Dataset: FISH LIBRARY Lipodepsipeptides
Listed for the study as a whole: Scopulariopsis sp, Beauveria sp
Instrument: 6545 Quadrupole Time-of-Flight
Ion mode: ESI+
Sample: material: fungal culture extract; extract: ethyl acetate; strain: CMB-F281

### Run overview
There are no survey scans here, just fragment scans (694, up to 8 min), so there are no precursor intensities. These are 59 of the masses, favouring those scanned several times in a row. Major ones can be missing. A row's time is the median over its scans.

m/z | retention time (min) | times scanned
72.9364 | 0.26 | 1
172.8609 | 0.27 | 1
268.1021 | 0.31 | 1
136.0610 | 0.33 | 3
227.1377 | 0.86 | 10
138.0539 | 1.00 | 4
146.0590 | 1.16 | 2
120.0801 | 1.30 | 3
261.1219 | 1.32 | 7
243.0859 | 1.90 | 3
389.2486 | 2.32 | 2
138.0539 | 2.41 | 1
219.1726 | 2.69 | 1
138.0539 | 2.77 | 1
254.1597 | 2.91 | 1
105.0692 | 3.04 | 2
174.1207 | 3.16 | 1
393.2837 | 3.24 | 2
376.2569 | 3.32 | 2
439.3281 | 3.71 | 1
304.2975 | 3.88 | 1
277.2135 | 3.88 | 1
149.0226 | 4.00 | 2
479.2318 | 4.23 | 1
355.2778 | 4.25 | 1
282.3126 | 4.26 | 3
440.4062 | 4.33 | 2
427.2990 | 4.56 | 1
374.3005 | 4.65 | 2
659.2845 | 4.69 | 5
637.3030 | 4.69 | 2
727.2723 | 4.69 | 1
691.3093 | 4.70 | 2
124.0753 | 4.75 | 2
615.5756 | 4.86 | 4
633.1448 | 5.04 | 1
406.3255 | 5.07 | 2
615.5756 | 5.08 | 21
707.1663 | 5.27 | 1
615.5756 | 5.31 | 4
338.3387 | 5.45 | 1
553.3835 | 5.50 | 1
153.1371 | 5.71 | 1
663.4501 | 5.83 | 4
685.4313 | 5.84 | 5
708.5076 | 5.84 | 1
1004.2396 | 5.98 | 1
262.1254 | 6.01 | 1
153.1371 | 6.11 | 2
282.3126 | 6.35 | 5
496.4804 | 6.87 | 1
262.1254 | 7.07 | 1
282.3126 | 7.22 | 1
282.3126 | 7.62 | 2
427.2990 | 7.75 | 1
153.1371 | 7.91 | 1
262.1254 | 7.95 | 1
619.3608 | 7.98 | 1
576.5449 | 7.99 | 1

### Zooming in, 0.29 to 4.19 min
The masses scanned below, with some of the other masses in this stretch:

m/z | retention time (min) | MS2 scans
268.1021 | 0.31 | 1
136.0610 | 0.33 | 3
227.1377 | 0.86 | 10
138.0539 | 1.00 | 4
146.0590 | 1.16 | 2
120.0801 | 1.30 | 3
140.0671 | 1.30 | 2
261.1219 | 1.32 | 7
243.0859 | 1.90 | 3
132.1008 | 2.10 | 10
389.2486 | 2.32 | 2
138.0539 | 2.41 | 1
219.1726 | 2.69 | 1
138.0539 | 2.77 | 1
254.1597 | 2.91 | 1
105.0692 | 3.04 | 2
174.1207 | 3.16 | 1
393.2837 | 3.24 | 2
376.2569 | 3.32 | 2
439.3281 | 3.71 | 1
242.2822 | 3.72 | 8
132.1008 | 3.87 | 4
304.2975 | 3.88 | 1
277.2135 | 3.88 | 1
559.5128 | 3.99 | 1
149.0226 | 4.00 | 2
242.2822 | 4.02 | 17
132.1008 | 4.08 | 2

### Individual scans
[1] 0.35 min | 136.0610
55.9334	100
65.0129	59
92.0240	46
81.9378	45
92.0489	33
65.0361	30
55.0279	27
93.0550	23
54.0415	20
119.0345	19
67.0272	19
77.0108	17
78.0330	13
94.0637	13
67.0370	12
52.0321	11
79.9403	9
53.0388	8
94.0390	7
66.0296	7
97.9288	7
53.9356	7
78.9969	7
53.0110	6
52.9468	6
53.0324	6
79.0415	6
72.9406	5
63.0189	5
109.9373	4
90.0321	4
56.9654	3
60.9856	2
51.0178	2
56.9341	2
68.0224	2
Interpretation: Ion formula C5H6N5+; adduct and structure open. Some main peaks are unassigned, so the spectrum may be mixed.

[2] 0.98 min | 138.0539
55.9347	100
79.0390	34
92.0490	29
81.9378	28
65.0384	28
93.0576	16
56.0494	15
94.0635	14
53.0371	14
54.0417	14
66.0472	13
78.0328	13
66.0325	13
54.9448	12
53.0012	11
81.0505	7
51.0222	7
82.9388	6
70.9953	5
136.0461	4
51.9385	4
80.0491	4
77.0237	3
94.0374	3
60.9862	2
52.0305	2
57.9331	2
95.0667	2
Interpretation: Ion formula C7H8NO2+; adduct and structure open. Some main peaks are unassigned, so the spectrum may be mixed.

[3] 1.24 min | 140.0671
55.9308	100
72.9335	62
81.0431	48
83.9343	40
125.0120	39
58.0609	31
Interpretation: Ion formula C5H11NNaO2+; adduct and structure open. This ion alone may not settle the call. Some main peaks are unassigned, so the spectrum may be mixed.

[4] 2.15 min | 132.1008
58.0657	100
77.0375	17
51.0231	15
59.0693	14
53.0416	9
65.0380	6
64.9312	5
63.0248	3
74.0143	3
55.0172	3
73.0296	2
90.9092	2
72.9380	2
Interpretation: Likely formula C6H13NO2 ([M+H]+, ion C6H14NO2+).
Assigned peaks: 51.0231: C4H3+; 58.0657: C3H8N+ loss of C3H6O2; 65.0380: C5H5+

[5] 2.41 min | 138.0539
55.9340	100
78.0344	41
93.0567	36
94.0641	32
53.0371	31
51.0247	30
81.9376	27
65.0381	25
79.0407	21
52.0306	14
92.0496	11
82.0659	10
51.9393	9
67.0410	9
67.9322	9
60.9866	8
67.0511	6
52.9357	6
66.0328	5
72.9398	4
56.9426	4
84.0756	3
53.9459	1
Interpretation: Ion formula C7H8NO2+; adduct and structure open. Class: Pyridines and derivatives. A better scan would help confirm this.
Assigned peaks: 53.0371: C4H5+ loss of C3H3NO2; 65.0381: C5H5+ loss of C2H3NO2; 66.0328: C4H4N+ loss of C3H4O2; 78.0344: C5H4N+ loss of C2H4O2; 82.0659: C5H8N+ loss of C2O2; 92.0496: C6H6N+ loss of CH2O2; 94.0641: C6H8N+ loss of CO2

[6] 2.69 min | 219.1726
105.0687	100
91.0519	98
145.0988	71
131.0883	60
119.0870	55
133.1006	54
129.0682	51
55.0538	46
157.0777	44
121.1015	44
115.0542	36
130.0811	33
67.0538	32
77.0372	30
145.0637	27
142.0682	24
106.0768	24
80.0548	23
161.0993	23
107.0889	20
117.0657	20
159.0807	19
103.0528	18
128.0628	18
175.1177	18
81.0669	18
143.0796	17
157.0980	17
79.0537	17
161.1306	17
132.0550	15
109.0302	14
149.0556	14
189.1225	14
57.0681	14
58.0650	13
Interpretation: Likely formula C15H22O ([M+H]+, ion C15H23O+). Some main peaks are unassigned, so the spectrum may be mixed.

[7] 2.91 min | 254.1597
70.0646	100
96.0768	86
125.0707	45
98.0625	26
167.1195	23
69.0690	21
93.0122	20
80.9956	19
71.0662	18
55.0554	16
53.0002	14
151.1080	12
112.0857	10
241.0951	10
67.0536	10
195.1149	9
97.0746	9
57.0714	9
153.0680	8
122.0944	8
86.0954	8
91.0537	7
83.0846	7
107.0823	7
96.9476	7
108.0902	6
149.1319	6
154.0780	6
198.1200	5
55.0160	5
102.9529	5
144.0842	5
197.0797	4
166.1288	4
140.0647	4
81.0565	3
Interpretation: Low-mass fragments fit 86.0954 C5H12N+, 83.0846 C6H11+, 70.0646 C4H8N+, 69.0690 C5H9+, 57.0714 C4H9+, 55.0554 C4H7+. No formula scored well. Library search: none.

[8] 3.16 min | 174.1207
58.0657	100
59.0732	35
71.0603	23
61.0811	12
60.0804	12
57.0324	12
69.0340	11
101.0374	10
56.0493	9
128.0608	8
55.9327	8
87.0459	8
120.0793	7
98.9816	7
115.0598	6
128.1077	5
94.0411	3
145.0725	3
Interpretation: Tentative composition C7H16N3O2+.
Assigned peaks: 56.0493: C3H6N+; 57.0324: C3H5O+; 58.0657: C3H8N+; 60.0804: C3H10N+; 69.0340: C4H5O+; 71.0603: C3H7N2+

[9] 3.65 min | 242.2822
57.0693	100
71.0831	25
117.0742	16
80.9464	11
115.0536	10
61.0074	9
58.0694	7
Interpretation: Ion formula C16H36N+; adduct and structure open. Class: Organonitrogen compounds. A better scan would help confirm this.
Assigned peaks: 57.0693: C4H9+

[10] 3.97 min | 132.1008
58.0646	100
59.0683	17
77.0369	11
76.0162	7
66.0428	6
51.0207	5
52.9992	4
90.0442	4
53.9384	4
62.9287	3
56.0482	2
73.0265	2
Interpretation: Ion formula C6H14NO2+; adduct and structure open. A better scan would help confirm this.
Chance of each structure: Alanine betaine, CC(C(=O)[O-])[N+](C)(C)C as [M+H]+ (0.26); (2-methoxy-2-oxoethyl)-trimethylazanium, COC(=O)C[N+](C)(C)C as [M]+ (0.05); Beta-alanine betaine, C[N+](C)(C)CCC(=O)[O-] as [M+H]+ (0.04); (3-hydroxy-2-oxopropyl)-trimethylazanium, C[N+](C)(C)CC(=O)CO as [M]+ (0.03); none of these (0.62)
Assigned peaks: 58.0646: C3H8N+ loss of C3H6O2

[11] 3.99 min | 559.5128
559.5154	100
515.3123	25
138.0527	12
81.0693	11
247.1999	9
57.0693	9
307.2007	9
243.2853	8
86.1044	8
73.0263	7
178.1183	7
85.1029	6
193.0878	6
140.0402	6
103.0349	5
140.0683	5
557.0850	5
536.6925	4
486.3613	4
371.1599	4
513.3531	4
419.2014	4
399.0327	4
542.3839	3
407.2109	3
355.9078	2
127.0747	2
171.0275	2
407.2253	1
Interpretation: Low-mass fragments fit 73.0263 C3H5O2+, 57.0693 C4H9+. No formula scored well. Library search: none.

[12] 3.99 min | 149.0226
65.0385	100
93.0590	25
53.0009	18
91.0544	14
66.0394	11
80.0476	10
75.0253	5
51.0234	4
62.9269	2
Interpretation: Ion formula C8H5O3+; adduct and structure open. A better scan would help confirm this.
Assigned peaks: 53.0009: C3HO+ loss of C5H4O2; 65.0385: C5H5+ loss of C3O3

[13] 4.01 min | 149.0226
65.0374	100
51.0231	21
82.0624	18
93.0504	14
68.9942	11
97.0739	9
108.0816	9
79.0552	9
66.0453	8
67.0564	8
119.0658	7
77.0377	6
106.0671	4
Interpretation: Ion formula C8H5O3+; adduct and structure open. A better scan would help confirm this.
Assigned peaks: 51.0231: C4H3+ loss of C4H2O3; 65.0374: C5H5+ loss of C3O3; 77.0377: C6H5+ loss of C2O3

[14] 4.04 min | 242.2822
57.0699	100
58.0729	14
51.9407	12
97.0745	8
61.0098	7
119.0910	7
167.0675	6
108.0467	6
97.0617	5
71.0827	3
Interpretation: Ion formula C16H36N+; adduct and structure open. Class: Organonitrogen compounds. A better scan would help confirm this.
Assigned peaks: 57.0699: C4H9+

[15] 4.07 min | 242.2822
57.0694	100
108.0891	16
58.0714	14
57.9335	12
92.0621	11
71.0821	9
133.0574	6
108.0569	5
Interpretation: Ion formula C16H36N+; adduct and structure open. Class: Organonitrogen compounds. A better scan would help confirm this.
Assigned peaks: 57.0694: C4H9+

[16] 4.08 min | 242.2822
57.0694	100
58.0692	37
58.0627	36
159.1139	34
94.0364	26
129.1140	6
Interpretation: Ion formula C16H36N+; adduct and structure open. A better scan would help confirm this. Some main peaks are unassigned, so the spectrum may be mixed.

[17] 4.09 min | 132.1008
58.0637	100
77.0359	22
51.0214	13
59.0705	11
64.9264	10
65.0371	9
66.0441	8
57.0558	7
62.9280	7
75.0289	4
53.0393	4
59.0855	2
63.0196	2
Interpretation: Likely formula C6H13NO2 ([M+H]+, ion C6H14NO2+).
Chance of each structure: Alanine betaine, CC(C(=O)[O-])[N+](C)(C)C as [M+H]+ (0.32); (2-methoxy-2-oxoethyl)-trimethylazanium, COC(=O)C[N+](C)(C)C as [M]+ (0.07); Beta-alanine betaine, C[N+](C)(C)CCC(=O)[O-] as [M+H]+ (0.04); (3-hydroxy-2-oxopropyl)-trimethylazanium, C[N+](C)(C)CC(=O)CO as [M]+ (0.04); none of these (0.53)
Assigned peaks: 51.0214: C4H3+; 53.0393: C4H5+; 58.0637: C3H8N+ loss of C3H6O2; 65.0371: C5H5+

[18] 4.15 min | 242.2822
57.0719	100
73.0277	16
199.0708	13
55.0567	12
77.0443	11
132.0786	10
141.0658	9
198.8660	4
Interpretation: Tentative composition C16H36N+. Some main peaks are unassigned, so the spectrum may be mixed.

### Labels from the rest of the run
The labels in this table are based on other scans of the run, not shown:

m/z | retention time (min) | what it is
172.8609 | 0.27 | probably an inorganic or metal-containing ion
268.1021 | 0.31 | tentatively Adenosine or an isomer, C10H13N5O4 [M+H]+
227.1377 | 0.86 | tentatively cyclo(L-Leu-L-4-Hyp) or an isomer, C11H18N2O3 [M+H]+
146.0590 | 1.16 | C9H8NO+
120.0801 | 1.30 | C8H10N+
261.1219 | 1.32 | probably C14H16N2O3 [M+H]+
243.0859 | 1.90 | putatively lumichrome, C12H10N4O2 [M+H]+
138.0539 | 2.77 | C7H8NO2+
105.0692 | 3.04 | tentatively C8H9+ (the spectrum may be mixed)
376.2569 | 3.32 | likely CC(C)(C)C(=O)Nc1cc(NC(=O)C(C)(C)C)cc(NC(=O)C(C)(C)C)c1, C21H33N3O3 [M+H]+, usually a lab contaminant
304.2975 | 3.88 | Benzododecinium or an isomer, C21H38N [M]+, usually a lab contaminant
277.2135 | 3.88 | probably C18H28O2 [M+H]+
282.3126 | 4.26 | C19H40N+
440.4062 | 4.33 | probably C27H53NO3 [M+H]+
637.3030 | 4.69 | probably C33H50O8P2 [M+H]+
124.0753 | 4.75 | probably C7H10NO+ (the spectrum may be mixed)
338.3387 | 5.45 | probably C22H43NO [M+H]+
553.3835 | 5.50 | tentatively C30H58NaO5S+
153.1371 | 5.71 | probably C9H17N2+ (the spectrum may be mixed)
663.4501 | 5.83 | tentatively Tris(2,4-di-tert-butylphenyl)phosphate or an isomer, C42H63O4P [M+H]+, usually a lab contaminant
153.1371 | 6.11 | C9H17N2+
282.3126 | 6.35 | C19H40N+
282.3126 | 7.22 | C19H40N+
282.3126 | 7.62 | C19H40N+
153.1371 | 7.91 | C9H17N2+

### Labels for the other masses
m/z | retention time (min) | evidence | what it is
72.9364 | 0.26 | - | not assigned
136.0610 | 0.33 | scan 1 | probably C5H6N5+ (the spectrum may be mixed)
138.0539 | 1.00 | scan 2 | probably C7H8NO2+ (the spectrum may be mixed)
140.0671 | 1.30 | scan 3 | probably C5H11NNaO2+ (the spectrum may be mixed)
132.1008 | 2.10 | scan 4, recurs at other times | probably C6H13NO2 [M+H]+ (perhaps background, or a peak's tail)
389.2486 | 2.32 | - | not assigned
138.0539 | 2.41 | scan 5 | probably C7H8NO2+
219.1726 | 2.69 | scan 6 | probably C15H22O [M+H]+ (the spectrum may be mixed)
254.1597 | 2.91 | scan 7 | not assigned
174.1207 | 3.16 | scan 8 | tentatively C7H16N3O2+
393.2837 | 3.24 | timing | probably [M+NH4]+ of the molecule that gives 376.2569 (C21H33N3O3), usually a lab contaminant
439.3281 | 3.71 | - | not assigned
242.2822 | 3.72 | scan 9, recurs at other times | probably C16H36N+ (perhaps background, or a peak's tail)
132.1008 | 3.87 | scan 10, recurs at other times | probably C6H14NO2+ (perhaps background, or a peak's tail)
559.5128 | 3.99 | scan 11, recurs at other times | not assigned (perhaps background, or a peak's tail)
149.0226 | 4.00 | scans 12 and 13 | probably C8H5O3+
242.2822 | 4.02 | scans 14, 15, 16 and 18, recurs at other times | probably C16H36N+ (perhaps background, or a peak's tail)
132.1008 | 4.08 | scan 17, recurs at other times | probably C6H13NO2 [M+H]+ (perhaps background, or a peak's tail)
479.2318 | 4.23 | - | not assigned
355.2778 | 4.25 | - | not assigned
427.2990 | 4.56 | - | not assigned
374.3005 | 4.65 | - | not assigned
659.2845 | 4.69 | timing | probably [M+Na]+ of the molecule that gives 637.3030 (C33H50O8P2)
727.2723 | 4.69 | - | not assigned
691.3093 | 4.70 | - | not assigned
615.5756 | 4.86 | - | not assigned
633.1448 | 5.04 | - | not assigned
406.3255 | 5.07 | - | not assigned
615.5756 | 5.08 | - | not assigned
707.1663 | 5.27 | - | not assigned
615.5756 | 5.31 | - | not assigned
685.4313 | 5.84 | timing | probably [M+Na]+ of the molecule that gives 663.4501 (tentatively Tris(2,4-di-tert-butylphenyl)phosphate or an isomer), usually a lab contaminant
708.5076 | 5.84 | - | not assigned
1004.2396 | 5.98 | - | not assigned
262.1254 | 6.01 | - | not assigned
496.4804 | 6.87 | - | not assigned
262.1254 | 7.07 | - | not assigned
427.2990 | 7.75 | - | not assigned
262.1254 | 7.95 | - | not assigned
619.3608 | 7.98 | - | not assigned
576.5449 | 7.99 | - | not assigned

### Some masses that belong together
- At 3.32 min, 2 masses probably come from one molecule, likely CC(C)(C)C(=O)Nc1cc(NC(=O)C(C)(C)C)cc(NC(=O)C(C)(C)C)c1 (C21H33N3O3), usually a lab contaminant: 376.2569 [M+H]+ and 393.2837 [M+NH4]+.
- At 4.69 min, 2 masses probably come from one molecule, C33H50O8P2: 637.3030 [M+H]+ and 659.2845 [M+Na]+.
- At 5.83 min, 2 masses probably come from one molecule, tentatively Tris(2,4-di-tert-butylphenyl)phosphate or an isomer (C42H63O4P), usually a lab contaminant: 663.4501 [M+H]+ and 685.4313 [M+Na]+.